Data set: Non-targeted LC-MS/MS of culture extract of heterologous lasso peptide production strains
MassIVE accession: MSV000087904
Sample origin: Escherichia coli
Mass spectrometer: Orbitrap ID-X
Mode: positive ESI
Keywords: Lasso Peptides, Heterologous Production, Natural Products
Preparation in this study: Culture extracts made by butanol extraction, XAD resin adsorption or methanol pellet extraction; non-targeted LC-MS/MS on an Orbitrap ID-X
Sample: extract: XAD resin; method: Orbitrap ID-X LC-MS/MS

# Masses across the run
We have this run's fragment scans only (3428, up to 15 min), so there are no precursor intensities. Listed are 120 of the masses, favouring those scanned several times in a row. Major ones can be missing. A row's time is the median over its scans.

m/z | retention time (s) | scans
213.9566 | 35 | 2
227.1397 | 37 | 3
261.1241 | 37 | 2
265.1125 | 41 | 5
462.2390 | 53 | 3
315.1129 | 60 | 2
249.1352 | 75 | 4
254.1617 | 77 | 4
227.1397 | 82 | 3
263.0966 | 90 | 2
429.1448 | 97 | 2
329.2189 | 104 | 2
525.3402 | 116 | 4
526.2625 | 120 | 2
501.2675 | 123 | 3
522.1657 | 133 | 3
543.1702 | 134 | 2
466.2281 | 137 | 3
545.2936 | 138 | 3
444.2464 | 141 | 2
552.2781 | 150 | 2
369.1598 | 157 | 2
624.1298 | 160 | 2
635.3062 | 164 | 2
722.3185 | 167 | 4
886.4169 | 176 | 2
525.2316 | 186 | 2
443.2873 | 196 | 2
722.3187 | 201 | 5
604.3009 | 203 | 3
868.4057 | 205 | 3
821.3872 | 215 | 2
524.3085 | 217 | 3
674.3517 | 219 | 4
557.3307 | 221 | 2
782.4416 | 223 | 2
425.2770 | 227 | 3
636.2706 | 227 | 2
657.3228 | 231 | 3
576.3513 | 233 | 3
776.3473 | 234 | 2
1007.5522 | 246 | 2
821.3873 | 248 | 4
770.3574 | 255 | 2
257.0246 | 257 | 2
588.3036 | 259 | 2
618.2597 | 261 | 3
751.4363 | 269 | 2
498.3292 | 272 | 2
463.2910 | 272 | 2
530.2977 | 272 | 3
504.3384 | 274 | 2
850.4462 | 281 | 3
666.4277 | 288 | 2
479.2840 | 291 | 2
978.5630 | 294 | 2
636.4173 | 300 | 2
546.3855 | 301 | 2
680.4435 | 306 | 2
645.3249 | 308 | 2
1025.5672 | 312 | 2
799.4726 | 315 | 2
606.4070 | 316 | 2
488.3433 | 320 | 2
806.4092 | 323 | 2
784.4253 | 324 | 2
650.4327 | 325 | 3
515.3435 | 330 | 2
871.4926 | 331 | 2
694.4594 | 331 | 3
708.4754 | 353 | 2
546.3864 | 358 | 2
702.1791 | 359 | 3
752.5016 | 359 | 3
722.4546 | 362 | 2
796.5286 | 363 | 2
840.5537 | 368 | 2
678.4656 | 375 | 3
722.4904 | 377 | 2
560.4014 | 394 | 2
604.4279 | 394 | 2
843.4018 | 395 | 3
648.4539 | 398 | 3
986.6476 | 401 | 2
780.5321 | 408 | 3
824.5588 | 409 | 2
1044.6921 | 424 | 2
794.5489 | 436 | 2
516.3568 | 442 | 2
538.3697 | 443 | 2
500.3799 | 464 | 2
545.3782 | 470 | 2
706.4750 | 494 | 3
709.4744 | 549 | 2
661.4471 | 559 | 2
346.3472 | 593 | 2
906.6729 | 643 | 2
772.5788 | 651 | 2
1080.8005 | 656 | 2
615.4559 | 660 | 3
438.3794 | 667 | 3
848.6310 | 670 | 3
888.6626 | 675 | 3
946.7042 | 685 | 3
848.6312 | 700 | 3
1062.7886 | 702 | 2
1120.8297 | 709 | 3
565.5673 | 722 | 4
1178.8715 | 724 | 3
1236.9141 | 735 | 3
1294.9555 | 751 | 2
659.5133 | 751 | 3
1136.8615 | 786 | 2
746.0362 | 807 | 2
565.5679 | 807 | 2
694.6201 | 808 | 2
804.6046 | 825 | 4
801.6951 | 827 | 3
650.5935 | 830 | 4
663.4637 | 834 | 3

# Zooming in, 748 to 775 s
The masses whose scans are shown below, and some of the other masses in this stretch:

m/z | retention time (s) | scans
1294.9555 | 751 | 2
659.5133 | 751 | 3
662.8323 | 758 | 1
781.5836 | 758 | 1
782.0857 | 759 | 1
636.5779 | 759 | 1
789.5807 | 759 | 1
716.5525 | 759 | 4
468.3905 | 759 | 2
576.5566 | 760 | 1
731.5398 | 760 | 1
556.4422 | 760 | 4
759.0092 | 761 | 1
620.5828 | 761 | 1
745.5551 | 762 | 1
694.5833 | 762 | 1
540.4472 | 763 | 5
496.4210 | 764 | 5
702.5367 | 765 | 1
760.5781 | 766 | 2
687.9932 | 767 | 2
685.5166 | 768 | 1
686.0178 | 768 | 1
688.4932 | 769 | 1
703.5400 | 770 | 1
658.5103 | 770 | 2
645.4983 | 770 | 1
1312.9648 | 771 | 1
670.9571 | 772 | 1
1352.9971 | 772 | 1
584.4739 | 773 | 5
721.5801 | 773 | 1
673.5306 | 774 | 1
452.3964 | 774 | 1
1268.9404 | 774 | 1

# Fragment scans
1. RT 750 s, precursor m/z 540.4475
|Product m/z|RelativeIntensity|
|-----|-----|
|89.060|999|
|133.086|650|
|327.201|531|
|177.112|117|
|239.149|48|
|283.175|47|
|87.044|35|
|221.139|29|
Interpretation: [M+NH4]+ of C28H58O8; a weak lead is CCCCCCCCCCCCCCOCCOCCOCCOCCOCCOCCOCCO or something close to it.
Fragment ions: 327.201 C14H31O8+; 283.175 C12H27O7+; 239.149 C10H23O6+

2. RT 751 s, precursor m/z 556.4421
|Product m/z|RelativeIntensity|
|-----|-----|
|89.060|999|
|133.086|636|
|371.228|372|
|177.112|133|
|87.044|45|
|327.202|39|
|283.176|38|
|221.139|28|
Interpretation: [M+NH4]+ of C28H58O9; probably Octaethylene glycol monododecyl ether, CCCCCCCCCCCCOCCOCCOCCOCCOCCOCCOCCOCCO or a near isomer.
Fragment ions: 371.228 C16H35O9+; 177.112 C8H17O4+; 89.060 C4H9O2+; 87.044 C4H7O2+

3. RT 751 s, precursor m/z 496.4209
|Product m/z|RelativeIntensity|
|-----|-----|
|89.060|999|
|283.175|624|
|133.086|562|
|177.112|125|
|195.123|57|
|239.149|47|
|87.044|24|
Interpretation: Ion C26H58NO7+, likely [M+NH4]+ of C26H54O7; structure open.
Fragment ions: 283.175 C12H27O7+; 239.149 C10H23O6+; 195.123 C8H19O5+

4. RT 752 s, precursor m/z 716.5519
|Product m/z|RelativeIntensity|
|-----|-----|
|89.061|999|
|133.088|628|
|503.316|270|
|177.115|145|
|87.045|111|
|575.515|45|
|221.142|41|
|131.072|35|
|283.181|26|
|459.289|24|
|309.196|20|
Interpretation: Best ion formula, uncertain: C36H78NO12+. This scan alone may not settle the call.

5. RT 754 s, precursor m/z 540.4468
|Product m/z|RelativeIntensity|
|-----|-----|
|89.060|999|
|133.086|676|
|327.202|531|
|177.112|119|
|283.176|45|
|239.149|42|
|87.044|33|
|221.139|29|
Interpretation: [M+NH4]+ of C28H58O8; a weak lead is CCCCCCCCCCCCCCOCCOCCOCCOCCOCCOCCOCCO or something close to it.
Fragment ions: 327.202 C14H31O8+; 283.176 C12H27O7+; 239.149 C10H23O6+

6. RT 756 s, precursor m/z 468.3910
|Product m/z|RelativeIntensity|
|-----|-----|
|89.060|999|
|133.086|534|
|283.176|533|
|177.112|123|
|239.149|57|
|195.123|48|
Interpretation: Ion C24H54NO7+, likely [M+NH4]+ of C24H50O7; structure open.
Fragment ions: 283.176 C12H27O7+; 239.149 C10H23O6+; 195.123 C8H19O5+
Ranked candidates for C24H50O7 [M+NH4]+: Hexaethylene glycol monododecyl ether, CCCCCCCCCCCCOCCOCCOCCOCCOCCOCCO, p=0.38; CCCCCCCCCCC(C)OCCOCCOCCOCCOCCOCCO (in silico), p=0.05; other, p=0.57

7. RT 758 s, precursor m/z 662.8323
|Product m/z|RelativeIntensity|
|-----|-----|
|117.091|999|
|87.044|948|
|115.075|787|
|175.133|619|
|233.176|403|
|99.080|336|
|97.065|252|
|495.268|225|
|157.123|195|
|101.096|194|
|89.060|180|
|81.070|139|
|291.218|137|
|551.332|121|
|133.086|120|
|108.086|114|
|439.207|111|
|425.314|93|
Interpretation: Fragments with one fitting formula: 157.123 C9H17O2+, 117.091 C6H13O2+, 115.075 C6H11O2+, 101.096 C6H13O+, 99.080 C6H11O+, 97.065 C6H9O+, 89.060 C4H9O2+, 87.044 C4H7O2+, 81.070 C6H9+. Possible markers: 89.060 (polyethylene glycol unit).

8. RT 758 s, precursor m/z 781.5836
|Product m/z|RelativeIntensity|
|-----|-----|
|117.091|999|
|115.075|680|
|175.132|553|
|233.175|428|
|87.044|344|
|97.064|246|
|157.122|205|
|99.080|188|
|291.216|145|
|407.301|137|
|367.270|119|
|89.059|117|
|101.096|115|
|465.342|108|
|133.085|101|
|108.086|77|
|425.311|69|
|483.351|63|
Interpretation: Fragments with one fitting formula: 89.059 C4H9O2+, 87.044 C4H7O2+.

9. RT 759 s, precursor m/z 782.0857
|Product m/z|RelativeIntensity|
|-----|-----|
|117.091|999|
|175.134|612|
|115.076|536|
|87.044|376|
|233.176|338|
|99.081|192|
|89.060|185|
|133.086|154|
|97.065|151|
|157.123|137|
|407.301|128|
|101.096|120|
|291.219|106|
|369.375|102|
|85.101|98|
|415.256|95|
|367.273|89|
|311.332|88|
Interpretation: Fragments with one fitting formula: 157.123 C9H17O2+, 117.091 C6H13O2+, 115.076 C6H11O2+, 101.096 C6H13O+, 99.081 C6H11O+, 97.065 C6H9O+, 89.060 C4H9O2+, 87.044 C4H7O2+, 85.101 C6H13+. Possible markers: 89.060 (polyethylene glycol unit).

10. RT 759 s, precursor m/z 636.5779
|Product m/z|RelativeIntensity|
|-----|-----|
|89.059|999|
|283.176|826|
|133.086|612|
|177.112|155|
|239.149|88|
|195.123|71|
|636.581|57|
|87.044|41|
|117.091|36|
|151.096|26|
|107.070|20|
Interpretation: Best ion formula, uncertain: C36H78NO7+.
Fragment ions: 636.581 C36H78NO7+ (precursor); 283.176 C12H27O7+; 239.149 C10H23O6+; 195.123 C8H19O5+; 87.044 C4H7O2+
Ranked candidates for C36H74O7 [M+NH4]+: CCCCCCCCCCCCOCCOCCOCCOCCOCCOCCOCCCCCCCCCCCC, p=0.09; CCCCCCCCCCCCCCCCCCCCCCCCOCCOCCOCCOCCOCCOCCO (in silico), p=0.08; other, p=0.83

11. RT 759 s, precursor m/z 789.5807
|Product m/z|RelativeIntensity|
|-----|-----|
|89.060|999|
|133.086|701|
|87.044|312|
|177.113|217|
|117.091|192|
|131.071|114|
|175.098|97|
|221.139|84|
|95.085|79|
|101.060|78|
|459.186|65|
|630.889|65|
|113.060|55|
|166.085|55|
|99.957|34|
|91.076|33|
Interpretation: Fragments with one fitting formula: 131.071 C6H11O3+, 113.060 C6H9O2+, 101.060 C5H9O2+, 95.085 C7H11+, 89.060 C4H9O2+, 87.044 C4H7O2+. Possible markers: 89.060 (polyethylene glycol unit).

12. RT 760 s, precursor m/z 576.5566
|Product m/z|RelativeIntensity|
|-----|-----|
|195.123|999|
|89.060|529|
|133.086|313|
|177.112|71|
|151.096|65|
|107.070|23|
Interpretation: Ion C34H74NO5+, likely [M+NH4]+ of C34H70O5; structure open.
Fragment ions: 195.123 C8H19O5+; 151.096 C6H15O4+
Ranked candidates for C34H70O5 [M+NH4]+: CCCCCCCCCCCCCCCCCCCCCCCCCCOCCOCCOCCOCCO (in silico), p=0.17; CCCCCCCCCCCCCOCCOCCOCCOCCOCCCCCCCCCCCCC, p=0.07; other, p=0.76

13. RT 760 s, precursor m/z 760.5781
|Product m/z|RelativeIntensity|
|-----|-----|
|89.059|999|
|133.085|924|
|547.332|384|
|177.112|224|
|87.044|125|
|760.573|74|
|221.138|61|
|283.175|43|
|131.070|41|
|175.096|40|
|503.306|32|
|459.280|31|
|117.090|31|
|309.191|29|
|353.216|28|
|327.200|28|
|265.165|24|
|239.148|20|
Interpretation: Ion C38H82NO13+, likely [M+NH4]+ of C38H78O13; structure open.
Fragment ions: 760.573 C38H82NO13+ (precursor); 547.332 C24H51O13+; 283.175 C12H27O7+; 221.138 C10H21O5+; 177.112 C8H17O4+; 175.096 C8H15O4+; 131.070 C6H11O3+; 89.059 C4H9O2+; 87.044 C4H7O2+
Ranked candidates for C38H78O13 [M+NH4]+: CCCCCCCCCCCCCCOCCOCCOCCOCCOCCOCCOCCOCCOCCOCCOCCOCCO, p=0.36; CCCCCCCCCCCCC(C)OCCOCCOCCOCCOCCOCCOCCOCCOCCOCCOCCOCCO (in silico), p=0.03; other, p=0.61

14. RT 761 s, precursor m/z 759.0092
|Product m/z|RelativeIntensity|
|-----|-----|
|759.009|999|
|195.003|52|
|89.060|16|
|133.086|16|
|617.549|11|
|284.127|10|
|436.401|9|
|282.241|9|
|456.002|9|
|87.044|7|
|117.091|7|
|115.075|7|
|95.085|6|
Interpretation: Fragments with one fitting formula: 117.091 C6H13O2+, 115.075 C6H11O2+, 95.085 C7H11+, 89.060 C4H9O2+, 87.044 C4H7O2+. Possible markers: 89.060 (polyethylene glycol unit).

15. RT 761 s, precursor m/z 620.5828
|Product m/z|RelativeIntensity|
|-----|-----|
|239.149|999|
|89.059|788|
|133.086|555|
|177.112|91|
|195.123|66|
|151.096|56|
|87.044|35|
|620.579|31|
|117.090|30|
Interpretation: Fragments with one fitting formula: 89.059 C4H9O2+. Possible markers: 89.059 (polyethylene glycol unit).

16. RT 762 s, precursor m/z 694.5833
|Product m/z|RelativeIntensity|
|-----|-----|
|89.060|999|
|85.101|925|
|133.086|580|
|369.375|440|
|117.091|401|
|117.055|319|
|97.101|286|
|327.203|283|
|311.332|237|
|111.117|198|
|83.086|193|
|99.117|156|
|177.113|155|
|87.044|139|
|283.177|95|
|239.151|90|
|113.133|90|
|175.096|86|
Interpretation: Best ion formula, uncertain: C38H80NO9+.
Fragment ions: 327.203 C17H29NO5+•; 311.332 C21H43O+; 175.096 C8H15O4+; 117.091 C6H13O2+; 117.055 C5H9O3+; 113.133 C8H17+; 111.117 C8H15+; 99.117 C7H15+; 97.101 C7H13+; 87.044 C4H7O2+; 85.101 C6H13+; 83.086 C6H11+

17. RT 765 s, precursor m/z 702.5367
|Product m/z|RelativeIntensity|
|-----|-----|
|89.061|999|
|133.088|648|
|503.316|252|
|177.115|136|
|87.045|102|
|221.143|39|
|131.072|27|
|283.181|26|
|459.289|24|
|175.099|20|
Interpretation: Best ion formula, uncertain: C35H76NO12+.

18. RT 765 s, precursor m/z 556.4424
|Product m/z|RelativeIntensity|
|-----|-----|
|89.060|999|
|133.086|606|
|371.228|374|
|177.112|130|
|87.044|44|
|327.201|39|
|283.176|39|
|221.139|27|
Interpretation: [M+NH4]+ of C28H58O9; probably Octaethylene glycol monododecyl ether, CCCCCCCCCCCCOCCOCCOCCOCCOCCOCCOCCOCCO or a near isomer.
Fragment ions: 371.228 C16H35O9+; 177.112 C8H17O4+; 89.060 C4H9O2+; 87.044 C4H7O2+

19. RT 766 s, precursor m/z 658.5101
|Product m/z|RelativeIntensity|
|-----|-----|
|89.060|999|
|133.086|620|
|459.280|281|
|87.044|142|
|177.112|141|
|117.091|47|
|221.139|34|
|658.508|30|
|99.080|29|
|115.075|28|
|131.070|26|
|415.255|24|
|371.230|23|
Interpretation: Ion C33H72NO11+, likely [M+NH4]+ of C33H68O11; structure open.
Fragment ions: 658.508 C33H72NO11+ (precursor); 459.280 C20H43O11+; 177.112 C8H17O4+; 117.091 C6H13O2+; 89.060 C4H9O2+; 87.044 C4H7O2+
Ranked candidates for C33H68O11 [M+NH4]+: C13-Alcohol-10-ethoxylate, CCCCCCCCCCCCCOCCOCCOCCOCCOCCOCCOCCOCCOCCOCCO, p=0.23; CCCCCCCCCCCC(C)OCCOCCOCCOCCOCCOCCOCCOCCOCCOCCO, p=0.20; CC(C)CCCCCCCCCCOCCOCCOCCOCCOCCOCCOCCOCCOCCOCCO, p=0.05; other, p=0.52

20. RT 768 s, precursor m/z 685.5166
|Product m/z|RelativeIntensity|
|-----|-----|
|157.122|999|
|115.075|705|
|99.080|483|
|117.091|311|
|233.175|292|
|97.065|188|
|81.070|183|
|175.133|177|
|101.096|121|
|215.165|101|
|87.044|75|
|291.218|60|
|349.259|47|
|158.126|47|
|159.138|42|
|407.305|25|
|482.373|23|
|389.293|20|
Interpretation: Fragments with one fitting formula: 157.122 C9H17O2+, 117.091 C6H13O2+, 115.075 C6H11O2+, 101.096 C6H13O+, 99.080 C6H11O+, 97.065 C6H9O+, 87.044 C4H7O2+, 81.070 C6H9+.

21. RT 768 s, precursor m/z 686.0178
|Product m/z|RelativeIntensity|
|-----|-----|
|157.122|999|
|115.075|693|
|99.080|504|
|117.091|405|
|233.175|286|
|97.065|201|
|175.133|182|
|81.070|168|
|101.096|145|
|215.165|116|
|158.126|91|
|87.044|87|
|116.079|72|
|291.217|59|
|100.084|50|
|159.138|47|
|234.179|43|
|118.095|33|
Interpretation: Fragments with one fitting formula: 157.122 C9H17O2+, 117.091 C6H13O2+, 115.075 C6H11O2+, 101.096 C6H13O+, 99.080 C6H11O+, 97.065 C6H9O+, 87.044 C4H7O2+, 81.070 C6H9+.

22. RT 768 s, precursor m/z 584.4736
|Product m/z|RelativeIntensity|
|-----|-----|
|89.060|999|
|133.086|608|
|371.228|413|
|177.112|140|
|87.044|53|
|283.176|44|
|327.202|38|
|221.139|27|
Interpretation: [M+NH4]+ of C30H62O9; a weak lead is CCCCCCCCCCCCCCOCCOCCOCCOCCOCCOCCOCCOCCO or something close to it. Likely class: Organooxygen compounds.
Fragment ions: 371.228 C16H35O9+; 283.176 C12H27O7+; 177.112 C8H17O4+; 89.060 C4H9O2+; 87.044 C4H7O2+

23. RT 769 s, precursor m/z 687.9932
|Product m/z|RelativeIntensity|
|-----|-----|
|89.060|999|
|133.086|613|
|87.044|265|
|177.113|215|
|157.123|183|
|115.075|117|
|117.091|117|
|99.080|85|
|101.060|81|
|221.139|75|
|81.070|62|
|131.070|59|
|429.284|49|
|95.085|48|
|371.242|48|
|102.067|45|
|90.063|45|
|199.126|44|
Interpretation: Fragments with one fitting formula: 157.123 C9H17O2+, 131.070 C6H11O3+, 117.091 C6H13O2+, 115.075 C6H11O2+, 101.060 C5H9O2+, 99.080 C6H11O+, 89.060 C4H9O2+, 87.044 C4H7O2+, 81.070 C6H9+. Possible markers: 89.060 (polyethylene glycol unit).

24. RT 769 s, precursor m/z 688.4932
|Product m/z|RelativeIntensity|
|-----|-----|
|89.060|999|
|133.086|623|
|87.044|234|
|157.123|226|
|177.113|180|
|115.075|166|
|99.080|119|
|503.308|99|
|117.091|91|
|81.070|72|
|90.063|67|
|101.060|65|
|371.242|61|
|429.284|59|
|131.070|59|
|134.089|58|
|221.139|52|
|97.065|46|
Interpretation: Tentative formulas, best first: C37H71NO8P+, score 0.73. The first would be C37H70NO8P as [M+H]+. If C37H71NO8P+: fragments: 157.123 C9H17O2+, 131.070 C6H11O3+, 117.091 C6H13O2+, 115.075 C6H11O2+, 101.060 C5H9O2+, 99.080 C6H11O+, 97.065 C6H9O+, 87.044 C4H7O2+, 81.070 C6H9+.

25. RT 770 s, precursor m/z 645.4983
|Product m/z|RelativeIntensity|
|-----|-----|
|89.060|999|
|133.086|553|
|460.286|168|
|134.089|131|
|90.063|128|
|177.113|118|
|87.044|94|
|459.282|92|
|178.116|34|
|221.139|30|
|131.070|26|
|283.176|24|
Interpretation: Ion C32H70NO11+, likely [M+NH4]+ of C32H66O11; structure open. The selected precursor is its M+1 isotope peak.

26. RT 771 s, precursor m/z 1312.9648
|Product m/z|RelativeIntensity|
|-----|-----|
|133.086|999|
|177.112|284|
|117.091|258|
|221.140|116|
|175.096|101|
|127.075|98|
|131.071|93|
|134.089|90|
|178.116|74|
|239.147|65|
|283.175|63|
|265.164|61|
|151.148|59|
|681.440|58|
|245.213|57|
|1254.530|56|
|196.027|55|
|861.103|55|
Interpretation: Fragments with one fitting formula: 151.148 C11H19+, 131.071 C6H11O3+, 117.091 C6H13O2+.

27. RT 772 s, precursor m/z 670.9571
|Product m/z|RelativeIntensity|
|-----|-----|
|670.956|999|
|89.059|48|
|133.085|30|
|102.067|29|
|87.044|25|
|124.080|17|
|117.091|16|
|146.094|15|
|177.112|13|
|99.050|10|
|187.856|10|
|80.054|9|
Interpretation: Fragments with one fitting formula: 89.059 C4H9O2+, 87.044 C4H7O2+. Possible markers: 89.059 (polyethylene glycol unit).

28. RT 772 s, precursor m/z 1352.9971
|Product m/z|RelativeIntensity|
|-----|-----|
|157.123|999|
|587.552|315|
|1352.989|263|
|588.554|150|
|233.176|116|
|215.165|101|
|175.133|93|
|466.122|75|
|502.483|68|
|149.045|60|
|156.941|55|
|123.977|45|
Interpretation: Fragments with one fitting formula: 157.123 C9H17O2+, 149.045 C5H9O5+.

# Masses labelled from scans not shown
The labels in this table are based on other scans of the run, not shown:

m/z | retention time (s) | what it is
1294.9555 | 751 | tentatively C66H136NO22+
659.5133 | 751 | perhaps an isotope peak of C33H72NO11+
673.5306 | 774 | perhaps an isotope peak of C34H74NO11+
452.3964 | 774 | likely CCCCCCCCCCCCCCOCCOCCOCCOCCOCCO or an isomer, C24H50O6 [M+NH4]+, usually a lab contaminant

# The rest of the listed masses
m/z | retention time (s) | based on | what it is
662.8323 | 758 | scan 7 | unlabelled
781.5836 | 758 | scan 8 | unlabelled
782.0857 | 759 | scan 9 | unlabelled
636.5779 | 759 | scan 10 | tentatively C36H78NO7+
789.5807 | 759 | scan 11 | unlabelled
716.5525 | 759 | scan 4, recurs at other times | tentatively C36H78NO12+ (perhaps background, or a peak's tail)
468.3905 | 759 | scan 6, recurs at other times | probably C24H50O7 [M+NH4]+ (perhaps background, or a peak's tail)
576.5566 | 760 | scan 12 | probably C34H70O5 [M+NH4]+
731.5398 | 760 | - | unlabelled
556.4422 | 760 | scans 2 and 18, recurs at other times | likely Octaethylene glycol monododecyl ether or an isomer, C28H58O9 [M+NH4]+, usually a lab contaminant (perhaps background, or a peak's tail)
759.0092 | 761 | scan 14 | unlabelled
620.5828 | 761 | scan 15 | unlabelled
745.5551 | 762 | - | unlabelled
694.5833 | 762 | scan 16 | tentatively C38H80NO9+
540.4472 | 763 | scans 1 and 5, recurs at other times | tentatively CCCCCCCCCCCCCCOCCOCCOCCOCCOCCOCCOCCO or an isomer, C28H58O8 [M+NH4]+, usually a lab contaminant (perhaps background, or a peak's tail)
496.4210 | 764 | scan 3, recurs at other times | probably C26H54O7 [M+NH4]+ (perhaps background, or a peak's tail)
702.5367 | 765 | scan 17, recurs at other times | tentatively C35H76NO12+ (perhaps background, or a peak's tail)
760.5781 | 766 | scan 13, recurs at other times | probably C38H78O13 [M+NH4]+ (perhaps background, or a peak's tail)
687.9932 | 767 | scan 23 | unlabelled
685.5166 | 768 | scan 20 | unlabelled
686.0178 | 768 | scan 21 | unlabelled
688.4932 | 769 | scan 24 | unlabelled
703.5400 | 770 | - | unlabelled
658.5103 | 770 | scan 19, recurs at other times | probably C33H68O11 [M+NH4]+ (perhaps background, or a peak's tail)
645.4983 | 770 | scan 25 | perhaps an isotope peak of C32H70NO11+
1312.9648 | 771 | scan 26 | unlabelled
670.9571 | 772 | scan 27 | unlabelled
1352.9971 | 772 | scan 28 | unlabelled
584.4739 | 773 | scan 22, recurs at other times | tentatively CCCCCCCCCCCCCCOCCOCCOCCOCCOCCOCCOCCOCCO or an isomer, C30H62O9 [M+NH4]+, usually a lab contaminant (perhaps background, or a peak's tail)
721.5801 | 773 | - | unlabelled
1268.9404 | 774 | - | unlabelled